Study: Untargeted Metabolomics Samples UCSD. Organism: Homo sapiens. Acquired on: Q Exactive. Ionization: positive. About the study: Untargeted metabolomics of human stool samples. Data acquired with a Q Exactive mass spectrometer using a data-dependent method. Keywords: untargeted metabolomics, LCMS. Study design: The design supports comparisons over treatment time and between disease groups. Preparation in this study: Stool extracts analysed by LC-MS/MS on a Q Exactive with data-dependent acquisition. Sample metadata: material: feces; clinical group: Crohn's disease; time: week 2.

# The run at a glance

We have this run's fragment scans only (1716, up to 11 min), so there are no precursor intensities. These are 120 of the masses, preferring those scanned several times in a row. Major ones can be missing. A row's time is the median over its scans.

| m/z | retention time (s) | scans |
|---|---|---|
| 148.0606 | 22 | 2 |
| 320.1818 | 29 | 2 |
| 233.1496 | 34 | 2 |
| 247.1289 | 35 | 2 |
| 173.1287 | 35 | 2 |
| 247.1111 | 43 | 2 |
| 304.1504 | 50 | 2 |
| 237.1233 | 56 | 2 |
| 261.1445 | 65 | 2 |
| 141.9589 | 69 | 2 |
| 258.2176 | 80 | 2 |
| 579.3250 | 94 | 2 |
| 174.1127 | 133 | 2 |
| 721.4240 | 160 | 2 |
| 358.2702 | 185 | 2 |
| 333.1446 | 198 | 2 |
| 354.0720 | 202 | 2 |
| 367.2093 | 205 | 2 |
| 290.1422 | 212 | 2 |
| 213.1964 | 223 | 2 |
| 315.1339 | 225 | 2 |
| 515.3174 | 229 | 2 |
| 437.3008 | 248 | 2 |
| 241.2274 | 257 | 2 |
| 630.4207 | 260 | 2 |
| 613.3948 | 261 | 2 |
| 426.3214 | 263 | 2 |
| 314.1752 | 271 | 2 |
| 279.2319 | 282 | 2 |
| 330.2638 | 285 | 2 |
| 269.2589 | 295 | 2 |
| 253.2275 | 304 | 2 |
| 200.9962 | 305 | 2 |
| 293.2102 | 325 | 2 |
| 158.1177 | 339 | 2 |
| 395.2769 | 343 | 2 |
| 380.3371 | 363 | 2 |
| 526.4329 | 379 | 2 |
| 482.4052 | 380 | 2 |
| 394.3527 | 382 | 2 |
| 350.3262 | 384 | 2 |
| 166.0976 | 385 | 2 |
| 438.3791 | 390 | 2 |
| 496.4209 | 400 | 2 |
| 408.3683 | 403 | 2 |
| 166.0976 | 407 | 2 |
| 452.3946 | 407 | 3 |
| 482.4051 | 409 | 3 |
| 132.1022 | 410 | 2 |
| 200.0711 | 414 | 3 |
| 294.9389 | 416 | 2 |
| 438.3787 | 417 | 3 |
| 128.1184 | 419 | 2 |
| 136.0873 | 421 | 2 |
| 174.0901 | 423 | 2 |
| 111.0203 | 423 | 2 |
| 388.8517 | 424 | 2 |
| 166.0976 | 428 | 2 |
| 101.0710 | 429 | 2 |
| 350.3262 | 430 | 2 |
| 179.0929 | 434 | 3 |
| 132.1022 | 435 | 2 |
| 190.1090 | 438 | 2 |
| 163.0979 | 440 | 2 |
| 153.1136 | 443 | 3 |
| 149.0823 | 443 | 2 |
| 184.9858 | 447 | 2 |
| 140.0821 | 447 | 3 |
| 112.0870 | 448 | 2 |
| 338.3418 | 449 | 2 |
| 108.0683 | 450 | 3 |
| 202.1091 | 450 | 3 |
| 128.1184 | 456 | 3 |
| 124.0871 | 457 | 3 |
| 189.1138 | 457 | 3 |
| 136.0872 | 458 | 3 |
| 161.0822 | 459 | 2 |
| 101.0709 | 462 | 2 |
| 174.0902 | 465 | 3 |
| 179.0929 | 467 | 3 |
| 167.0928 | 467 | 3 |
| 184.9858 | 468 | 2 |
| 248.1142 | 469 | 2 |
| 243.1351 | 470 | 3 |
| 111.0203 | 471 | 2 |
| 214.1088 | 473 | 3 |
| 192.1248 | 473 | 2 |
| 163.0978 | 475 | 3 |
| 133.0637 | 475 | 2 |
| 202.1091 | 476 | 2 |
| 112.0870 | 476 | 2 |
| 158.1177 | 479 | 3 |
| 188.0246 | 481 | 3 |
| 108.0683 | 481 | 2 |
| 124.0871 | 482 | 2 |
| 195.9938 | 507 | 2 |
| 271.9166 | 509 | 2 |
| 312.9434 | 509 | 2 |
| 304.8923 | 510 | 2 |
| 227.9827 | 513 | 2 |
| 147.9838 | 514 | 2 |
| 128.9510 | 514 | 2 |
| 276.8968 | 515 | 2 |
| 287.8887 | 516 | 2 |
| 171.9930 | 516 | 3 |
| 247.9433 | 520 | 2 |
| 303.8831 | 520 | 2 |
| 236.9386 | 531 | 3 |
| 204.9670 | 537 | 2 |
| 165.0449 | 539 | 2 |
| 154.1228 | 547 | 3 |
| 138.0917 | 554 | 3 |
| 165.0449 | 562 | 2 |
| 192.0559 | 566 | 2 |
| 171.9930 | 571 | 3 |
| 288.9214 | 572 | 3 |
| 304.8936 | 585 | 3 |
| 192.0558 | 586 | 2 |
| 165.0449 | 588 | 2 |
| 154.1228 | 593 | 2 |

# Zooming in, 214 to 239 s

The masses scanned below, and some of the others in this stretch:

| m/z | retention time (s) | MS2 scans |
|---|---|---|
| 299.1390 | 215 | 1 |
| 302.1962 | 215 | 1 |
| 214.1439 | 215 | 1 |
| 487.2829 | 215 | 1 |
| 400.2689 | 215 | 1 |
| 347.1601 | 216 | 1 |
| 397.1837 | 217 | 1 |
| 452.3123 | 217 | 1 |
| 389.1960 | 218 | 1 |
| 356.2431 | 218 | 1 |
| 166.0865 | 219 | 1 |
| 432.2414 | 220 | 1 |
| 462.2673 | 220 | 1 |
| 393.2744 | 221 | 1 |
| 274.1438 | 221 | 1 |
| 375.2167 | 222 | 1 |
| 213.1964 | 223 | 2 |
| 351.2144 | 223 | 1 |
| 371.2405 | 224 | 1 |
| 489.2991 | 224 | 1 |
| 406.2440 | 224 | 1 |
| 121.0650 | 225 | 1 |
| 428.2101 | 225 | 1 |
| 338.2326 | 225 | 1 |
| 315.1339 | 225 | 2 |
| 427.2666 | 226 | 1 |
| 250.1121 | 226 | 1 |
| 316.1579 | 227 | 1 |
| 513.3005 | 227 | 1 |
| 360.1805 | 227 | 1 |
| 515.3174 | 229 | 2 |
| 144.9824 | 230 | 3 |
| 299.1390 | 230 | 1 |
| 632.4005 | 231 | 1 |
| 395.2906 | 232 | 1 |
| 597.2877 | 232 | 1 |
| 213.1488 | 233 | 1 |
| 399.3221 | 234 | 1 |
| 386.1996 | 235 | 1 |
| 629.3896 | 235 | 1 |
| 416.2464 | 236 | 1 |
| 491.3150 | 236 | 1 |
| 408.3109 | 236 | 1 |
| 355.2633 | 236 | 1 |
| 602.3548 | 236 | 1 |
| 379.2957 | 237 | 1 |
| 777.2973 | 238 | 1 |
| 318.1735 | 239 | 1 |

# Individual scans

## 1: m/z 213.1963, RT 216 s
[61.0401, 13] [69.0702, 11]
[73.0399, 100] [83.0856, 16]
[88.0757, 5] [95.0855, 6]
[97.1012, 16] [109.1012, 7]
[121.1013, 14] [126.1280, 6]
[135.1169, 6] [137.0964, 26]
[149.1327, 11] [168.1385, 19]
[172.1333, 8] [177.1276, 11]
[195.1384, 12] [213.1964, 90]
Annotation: Losses from the precursor: C2H7N to 168.1385. Likely formula C12H24N2O ([M+H]+, ion C12H25N2O+). Confidence 0.83.

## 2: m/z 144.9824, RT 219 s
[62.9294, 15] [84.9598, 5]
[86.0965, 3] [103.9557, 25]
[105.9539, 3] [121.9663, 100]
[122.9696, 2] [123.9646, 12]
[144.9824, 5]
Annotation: Reads as inorganic or metal-containing ion. Confidence 0.80.

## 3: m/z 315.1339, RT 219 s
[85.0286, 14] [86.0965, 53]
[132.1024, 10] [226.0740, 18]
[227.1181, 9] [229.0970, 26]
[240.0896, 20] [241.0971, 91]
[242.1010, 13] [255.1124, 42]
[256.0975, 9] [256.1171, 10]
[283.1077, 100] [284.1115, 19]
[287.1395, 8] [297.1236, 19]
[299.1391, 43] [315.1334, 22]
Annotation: Likely formula C17H18N2O4 ([M+H]+, ion C17H19N2O4+). Confidence 0.73.

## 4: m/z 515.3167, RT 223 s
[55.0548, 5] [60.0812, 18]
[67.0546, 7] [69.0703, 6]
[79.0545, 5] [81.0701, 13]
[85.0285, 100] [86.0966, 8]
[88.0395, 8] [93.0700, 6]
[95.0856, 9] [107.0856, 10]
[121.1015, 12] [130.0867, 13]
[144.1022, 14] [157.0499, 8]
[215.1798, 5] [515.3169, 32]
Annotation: Small ions: 144.1022 C7H14NO2+, 130.0867 C6H12NO2+, 85.0285 C4H5O2+, 81.0701 C6H9+, 60.0812 C3H10N+. Commonly read as 85.0285 (the acylcarnitine marker), though other structures fit.

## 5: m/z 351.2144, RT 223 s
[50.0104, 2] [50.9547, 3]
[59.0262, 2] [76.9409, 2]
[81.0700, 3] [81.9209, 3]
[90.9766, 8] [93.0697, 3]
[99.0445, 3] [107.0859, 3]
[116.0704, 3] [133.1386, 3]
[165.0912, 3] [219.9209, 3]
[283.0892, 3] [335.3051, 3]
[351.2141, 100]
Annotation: The ion is C18H32NaO5+. This ion alone may not settle the call.

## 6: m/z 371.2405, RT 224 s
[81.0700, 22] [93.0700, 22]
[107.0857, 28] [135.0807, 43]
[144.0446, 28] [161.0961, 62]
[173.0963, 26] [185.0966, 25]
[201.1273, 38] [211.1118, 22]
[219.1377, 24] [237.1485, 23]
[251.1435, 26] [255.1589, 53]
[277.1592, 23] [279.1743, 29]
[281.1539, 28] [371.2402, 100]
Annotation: Ion formula probably C18H36NaO6+. This ion alone may not settle the call.

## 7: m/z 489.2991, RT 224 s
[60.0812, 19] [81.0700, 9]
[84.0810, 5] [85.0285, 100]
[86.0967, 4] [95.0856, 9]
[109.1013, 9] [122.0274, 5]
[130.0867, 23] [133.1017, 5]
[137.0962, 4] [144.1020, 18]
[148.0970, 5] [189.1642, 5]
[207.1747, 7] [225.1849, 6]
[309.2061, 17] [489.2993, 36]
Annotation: Small ions: 144.1020 C7H14NO2+, 130.0867 C6H12NO2+, 95.0856 C7H11+, 85.0285 C4H5O2+, 60.0812 C3H10N+. Commonly read as 85.0285 (the acylcarnitine marker), though other structures fit. Tentative formulas, best first: C24H45N2O6S+ 0.45.

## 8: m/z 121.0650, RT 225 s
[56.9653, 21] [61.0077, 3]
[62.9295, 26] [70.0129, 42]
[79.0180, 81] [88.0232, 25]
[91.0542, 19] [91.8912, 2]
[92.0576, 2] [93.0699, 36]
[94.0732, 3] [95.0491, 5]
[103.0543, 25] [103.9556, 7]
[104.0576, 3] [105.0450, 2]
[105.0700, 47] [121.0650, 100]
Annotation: Losses from the precursor: H2O to 103.0543, CO to 93.0699, CH2O to 91.0542, C3H6 to 79.0180. The ion is C8H9O+.

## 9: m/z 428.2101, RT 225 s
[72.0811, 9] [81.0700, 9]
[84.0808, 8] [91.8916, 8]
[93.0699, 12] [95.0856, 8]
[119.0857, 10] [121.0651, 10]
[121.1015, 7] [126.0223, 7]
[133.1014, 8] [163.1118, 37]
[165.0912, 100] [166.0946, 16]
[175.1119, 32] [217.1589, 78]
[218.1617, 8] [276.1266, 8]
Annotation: Ion formula probably C21H34NO6S+. Confidence 0.56.

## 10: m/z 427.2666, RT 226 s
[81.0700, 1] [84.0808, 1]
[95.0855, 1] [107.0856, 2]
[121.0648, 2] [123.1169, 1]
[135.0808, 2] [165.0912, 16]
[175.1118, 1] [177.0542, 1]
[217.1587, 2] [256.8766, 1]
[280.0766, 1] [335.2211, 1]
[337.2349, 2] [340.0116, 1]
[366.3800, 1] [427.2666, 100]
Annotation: Likely the lipid MG 18:1;O3 (C21H40O7, [M+Na]+). This ion alone may not settle the call. Confidence 0.76.

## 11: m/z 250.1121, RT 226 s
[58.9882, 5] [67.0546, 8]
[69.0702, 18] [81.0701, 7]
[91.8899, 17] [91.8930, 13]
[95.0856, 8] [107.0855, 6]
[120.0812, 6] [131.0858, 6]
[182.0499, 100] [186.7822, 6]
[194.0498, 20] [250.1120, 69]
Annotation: Losses from the precursor: C4H8 to 194.0498, C5H8 to 182.0499. Tentatively N-(3-methylbut-2-enyl)-2-methylsulfanyl-7H-purin-6-amine, CSc1nc(NCC=C(C)C)c2[nH]cnc2n1 (C11H15N5S, [M+H]+). Confidence 0.57.
Structure candidates for C11H15N5S [M+H]+, most likely first: N-(3-methylbut-2-enyl)-2-methylsulfanyl-7H-purin-6-amine, CSc1nc(NCC=C(C)C)c2[nH]cnc2n1: 0.57; none of these: 0.43

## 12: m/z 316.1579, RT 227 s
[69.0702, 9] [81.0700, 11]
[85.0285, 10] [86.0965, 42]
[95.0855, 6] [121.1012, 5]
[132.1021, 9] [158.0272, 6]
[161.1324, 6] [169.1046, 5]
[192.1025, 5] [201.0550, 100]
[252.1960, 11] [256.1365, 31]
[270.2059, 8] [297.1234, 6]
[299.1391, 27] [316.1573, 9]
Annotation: Losses from the precursor: C2H4O2 to 256.1365. Ion formula probably C15H26NO4S+. The call may need more than this one scan. Much of the strong signal is not assigned to this ion.

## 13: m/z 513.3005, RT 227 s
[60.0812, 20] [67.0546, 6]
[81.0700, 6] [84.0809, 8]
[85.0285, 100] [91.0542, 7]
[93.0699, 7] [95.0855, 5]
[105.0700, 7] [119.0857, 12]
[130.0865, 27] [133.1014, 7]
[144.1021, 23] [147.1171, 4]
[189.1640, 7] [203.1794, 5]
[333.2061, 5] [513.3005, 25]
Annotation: Small ions: 144.1021 C7H14NO2+, 130.0865 C6H12NO2+, 119.0857 C9H11+, 85.0285 C4H5O2+, 60.0812 C3H10N+. Commonly read as 85.0285 (the acylcarnitine marker), though other structures fit. Tentative formulas, best first: C22H45N2O11+ 0.09.

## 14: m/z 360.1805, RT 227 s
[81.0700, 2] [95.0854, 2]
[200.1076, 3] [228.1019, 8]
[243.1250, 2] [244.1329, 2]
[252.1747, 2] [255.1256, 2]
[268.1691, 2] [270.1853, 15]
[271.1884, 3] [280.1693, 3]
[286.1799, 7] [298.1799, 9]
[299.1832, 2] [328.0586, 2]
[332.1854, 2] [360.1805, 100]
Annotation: Losses from the precursor: CO to 332.1854, C2H2O3 to 286.1799. Likely formula C20H25NO5 ([M+H]+, ion C20H26NO5+). Confidence 0.77.

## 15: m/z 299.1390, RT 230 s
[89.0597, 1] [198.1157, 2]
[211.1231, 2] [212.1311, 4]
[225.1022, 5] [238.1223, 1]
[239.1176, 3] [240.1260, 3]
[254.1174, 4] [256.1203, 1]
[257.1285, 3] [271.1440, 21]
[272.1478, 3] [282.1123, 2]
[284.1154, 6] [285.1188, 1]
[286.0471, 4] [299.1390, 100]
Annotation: Losses from the precursor: CO to 271.1440, C2H2O to 257.1285, CH3NO to 254.1174, C2H4O2 to 239.1176. Ion formula probably C17H19N2O3+. This scan alone may not settle the call. Confidence 0.88.

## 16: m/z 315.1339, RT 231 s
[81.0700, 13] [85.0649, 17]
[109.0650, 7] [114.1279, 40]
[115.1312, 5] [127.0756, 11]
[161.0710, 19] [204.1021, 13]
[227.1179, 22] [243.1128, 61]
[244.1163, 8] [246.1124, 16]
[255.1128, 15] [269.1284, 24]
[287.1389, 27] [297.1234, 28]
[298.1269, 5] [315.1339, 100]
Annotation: Likely formula C17H18N2O4 ([M+H]+, ion C17H19N2O4+). Confidence 0.84.

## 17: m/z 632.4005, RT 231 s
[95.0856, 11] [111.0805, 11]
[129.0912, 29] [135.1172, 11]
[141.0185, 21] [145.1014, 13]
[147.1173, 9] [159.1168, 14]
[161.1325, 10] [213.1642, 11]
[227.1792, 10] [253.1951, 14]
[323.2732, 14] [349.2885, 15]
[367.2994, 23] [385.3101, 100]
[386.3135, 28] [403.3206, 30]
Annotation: Likely formula C32H54O11 ([M+NH4]+, ion C32H58NO11+). Confidence 0.94. Class: Steroids and steroid derivatives.

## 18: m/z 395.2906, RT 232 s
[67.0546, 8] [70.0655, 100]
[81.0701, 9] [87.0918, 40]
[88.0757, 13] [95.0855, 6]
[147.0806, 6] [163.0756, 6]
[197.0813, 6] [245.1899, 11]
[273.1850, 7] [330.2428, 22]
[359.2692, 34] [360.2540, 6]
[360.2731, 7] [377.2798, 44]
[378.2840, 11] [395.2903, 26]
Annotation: Likely formula C22H38N2O4 ([M+H]+, ion C22H39N2O4+). Confidence 0.83.

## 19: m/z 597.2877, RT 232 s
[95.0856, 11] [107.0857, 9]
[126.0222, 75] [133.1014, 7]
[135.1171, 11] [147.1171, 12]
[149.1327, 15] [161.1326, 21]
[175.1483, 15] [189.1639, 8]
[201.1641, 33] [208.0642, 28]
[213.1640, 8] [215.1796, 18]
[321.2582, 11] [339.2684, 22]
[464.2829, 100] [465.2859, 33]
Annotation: The ion is C26H49N2O9S2+. Confidence 0.99. Class: Steroids and steroid derivatives.

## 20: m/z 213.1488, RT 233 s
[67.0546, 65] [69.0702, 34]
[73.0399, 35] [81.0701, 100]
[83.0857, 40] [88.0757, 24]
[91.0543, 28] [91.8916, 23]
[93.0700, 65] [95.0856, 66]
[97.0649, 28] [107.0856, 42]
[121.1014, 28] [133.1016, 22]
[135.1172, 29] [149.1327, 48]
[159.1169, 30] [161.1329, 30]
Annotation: The ion is C12H21O3+. Confidence 1.00.

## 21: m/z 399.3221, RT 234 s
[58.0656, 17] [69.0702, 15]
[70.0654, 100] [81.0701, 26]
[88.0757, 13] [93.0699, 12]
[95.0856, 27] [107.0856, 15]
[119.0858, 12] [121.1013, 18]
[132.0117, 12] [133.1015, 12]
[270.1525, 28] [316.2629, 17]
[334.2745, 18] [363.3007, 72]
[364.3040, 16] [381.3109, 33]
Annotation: The ion is C22H43N2O4+. Confidence 0.99.

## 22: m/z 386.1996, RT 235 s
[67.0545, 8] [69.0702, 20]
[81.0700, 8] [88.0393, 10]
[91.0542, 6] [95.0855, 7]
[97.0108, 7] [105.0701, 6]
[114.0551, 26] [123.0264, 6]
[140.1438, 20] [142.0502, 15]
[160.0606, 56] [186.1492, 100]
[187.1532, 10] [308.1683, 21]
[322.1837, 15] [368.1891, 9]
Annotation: Ion formula probably C19H32NO5S+. Confidence 0.81.

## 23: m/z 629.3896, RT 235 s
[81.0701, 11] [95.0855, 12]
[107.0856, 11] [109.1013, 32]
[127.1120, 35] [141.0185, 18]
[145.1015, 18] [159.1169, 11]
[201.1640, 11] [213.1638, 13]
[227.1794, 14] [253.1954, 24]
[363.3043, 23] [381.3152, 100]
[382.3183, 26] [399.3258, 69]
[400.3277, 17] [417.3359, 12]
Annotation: Likely formula C33H56O11 ([M+H]+, ion C33H57O11+). Confidence 0.92. Class: Steroids and steroid derivatives.

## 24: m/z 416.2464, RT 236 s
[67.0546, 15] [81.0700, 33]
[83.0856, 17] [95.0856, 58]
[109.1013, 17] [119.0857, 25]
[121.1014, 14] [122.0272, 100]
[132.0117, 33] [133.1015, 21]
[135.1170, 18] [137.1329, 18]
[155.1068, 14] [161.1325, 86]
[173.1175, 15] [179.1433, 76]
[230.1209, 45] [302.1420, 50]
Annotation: Ion formula probably C21H38NO5S+. Confidence 0.54.

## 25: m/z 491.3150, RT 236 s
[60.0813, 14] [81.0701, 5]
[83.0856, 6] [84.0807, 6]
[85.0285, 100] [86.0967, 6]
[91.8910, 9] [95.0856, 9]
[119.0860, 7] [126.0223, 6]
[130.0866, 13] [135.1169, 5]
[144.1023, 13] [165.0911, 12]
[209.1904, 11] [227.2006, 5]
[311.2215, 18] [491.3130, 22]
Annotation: Small ions: 144.1023 C7H14NO2+, 130.0866 C6H12NO2+, 95.0856 C7H11+, 85.0285 C4H5O2+, 60.0813 C3H10N+. Commonly read as 85.0285 (the acylcarnitine marker), though other structures fit. Tentative formulas, best first: C24H47N2O6S+ 0.40.

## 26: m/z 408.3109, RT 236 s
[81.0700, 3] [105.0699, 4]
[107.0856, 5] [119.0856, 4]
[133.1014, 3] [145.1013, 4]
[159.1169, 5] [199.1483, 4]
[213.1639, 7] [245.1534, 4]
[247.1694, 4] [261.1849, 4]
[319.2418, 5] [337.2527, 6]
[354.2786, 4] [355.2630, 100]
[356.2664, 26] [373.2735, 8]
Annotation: Tentatively 7alpha-hydroxy-3-oxo-5beta-cholan-24-oate, CC(CCC(=O)O)C1CCC2C3C(O)CC4CC(=O)CCC4(C)C3CCC12C or a related isomer (C24H38O4, [M+NH4]+). Confidence 0.68. Class: Steroids and steroid derivatives.

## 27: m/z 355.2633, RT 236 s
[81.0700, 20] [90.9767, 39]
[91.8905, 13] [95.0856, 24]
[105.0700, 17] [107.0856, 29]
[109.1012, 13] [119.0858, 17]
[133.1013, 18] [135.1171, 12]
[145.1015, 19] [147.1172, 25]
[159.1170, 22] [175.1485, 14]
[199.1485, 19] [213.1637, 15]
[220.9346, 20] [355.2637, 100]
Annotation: Elutes with scan 26, and the two masses fit one molecule, C24H38O4, as [M+NH4]+ there and [M+H-2H2O]+ here. That would make the ion C24H35O2+.

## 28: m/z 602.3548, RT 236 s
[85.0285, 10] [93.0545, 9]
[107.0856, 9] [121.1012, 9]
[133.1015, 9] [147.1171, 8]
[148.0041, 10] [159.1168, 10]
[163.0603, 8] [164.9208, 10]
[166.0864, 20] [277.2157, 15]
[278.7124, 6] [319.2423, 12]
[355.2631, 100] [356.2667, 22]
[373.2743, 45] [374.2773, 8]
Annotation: The ion is C30H52NO11+. This scan alone may not settle the call.

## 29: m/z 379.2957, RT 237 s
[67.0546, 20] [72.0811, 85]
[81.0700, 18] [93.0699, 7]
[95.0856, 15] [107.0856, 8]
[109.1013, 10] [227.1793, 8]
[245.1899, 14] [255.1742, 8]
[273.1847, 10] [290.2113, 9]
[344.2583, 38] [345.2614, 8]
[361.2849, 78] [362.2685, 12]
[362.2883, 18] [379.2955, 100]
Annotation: Likely formula C22H38N2O3 ([M+H]+, ion C22H39N2O3+). Confidence 0.82.

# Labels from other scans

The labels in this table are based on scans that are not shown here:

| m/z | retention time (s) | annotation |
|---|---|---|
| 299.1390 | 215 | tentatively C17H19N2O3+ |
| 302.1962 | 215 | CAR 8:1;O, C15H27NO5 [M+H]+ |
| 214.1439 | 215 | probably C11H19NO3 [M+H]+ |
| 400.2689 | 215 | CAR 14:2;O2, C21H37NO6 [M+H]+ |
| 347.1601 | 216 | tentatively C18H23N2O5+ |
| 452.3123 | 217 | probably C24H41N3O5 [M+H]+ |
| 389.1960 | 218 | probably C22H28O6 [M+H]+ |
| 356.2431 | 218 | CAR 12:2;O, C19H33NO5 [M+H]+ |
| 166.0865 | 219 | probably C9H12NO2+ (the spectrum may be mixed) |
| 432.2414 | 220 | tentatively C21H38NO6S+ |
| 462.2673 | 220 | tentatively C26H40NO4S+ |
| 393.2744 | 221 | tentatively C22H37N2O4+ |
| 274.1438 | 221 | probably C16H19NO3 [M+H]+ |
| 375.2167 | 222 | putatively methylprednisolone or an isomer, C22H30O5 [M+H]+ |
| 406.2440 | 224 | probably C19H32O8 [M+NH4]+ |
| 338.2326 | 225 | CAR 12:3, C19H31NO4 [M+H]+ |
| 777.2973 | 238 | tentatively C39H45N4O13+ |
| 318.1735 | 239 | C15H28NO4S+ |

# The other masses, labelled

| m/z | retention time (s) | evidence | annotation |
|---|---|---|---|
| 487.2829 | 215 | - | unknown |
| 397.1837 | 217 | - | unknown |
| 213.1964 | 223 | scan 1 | probably C12H24N2O [M+H]+ |
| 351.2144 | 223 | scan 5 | probably C18H32NaO5+ |
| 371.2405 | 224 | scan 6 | tentatively C18H36NaO6+ |
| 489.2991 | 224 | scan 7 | unknown |
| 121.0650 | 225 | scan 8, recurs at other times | probably C8H9O+ (perhaps background, or a peak's tail) |
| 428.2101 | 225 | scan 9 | tentatively C21H34NO6S+ |
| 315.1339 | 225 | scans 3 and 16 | probably C17H18N2O4 [M+H]+ |
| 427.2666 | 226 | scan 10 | likely MG 18:1;O3, C21H40O7 [M+Na]+ |
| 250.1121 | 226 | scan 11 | tentatively N-(3-methylbut-2-enyl)-2-methylsulfanyl-7H-purin-6-amine, C11H15N5S [M+H]+ |
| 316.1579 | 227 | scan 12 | tentatively C15H26NO4S+ (the spectrum may be mixed) |
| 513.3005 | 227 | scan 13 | unknown |
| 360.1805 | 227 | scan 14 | probably C20H25NO5 [M+H]+ |
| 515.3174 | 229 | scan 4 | unknown |
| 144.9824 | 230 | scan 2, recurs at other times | probably an inorganic or metal-containing ion (perhaps background, or a peak's tail) |
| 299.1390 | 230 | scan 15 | tentatively C17H19N2O3+ |
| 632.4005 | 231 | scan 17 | probably C32H54O11 [M+NH4]+ |
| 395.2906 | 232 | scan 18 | probably C22H38N2O4 [M+H]+ |
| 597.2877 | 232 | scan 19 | C26H49N2O9S2+ |
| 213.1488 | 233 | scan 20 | C12H21O3+ |
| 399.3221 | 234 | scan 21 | C22H43N2O4+ |
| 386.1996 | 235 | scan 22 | tentatively C19H32NO5S+ |
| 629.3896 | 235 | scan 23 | probably C33H56O11 [M+H]+ |
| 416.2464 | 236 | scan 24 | tentatively C21H38NO5S+ |
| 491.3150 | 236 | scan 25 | unknown |
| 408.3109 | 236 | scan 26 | tentatively 7alpha-hydroxy-3-oxo-5beta-cholan-24-oate or an isomer, C24H38O4 [M+NH4]+ |
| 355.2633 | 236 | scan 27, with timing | probably [M+H-2H2O]+ of the molecule that gives 408.3109 (tentatively 7alpha-hydroxy-3-oxo-5beta-cholan-24-oate or an isomer) |
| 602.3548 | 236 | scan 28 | probably C30H52NO11+ |
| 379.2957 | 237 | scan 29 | probably C22H38N2O3 [M+H]+ |

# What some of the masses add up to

- At 236 s, 2 masses probably come from one molecule, tentatively 7alpha-hydroxy-3-oxo-5beta-cholan-24-oate or an isomer (C24H38O4): 408.3109 [M+NH4]+ and 355.2633 [M+H-2H2O]+.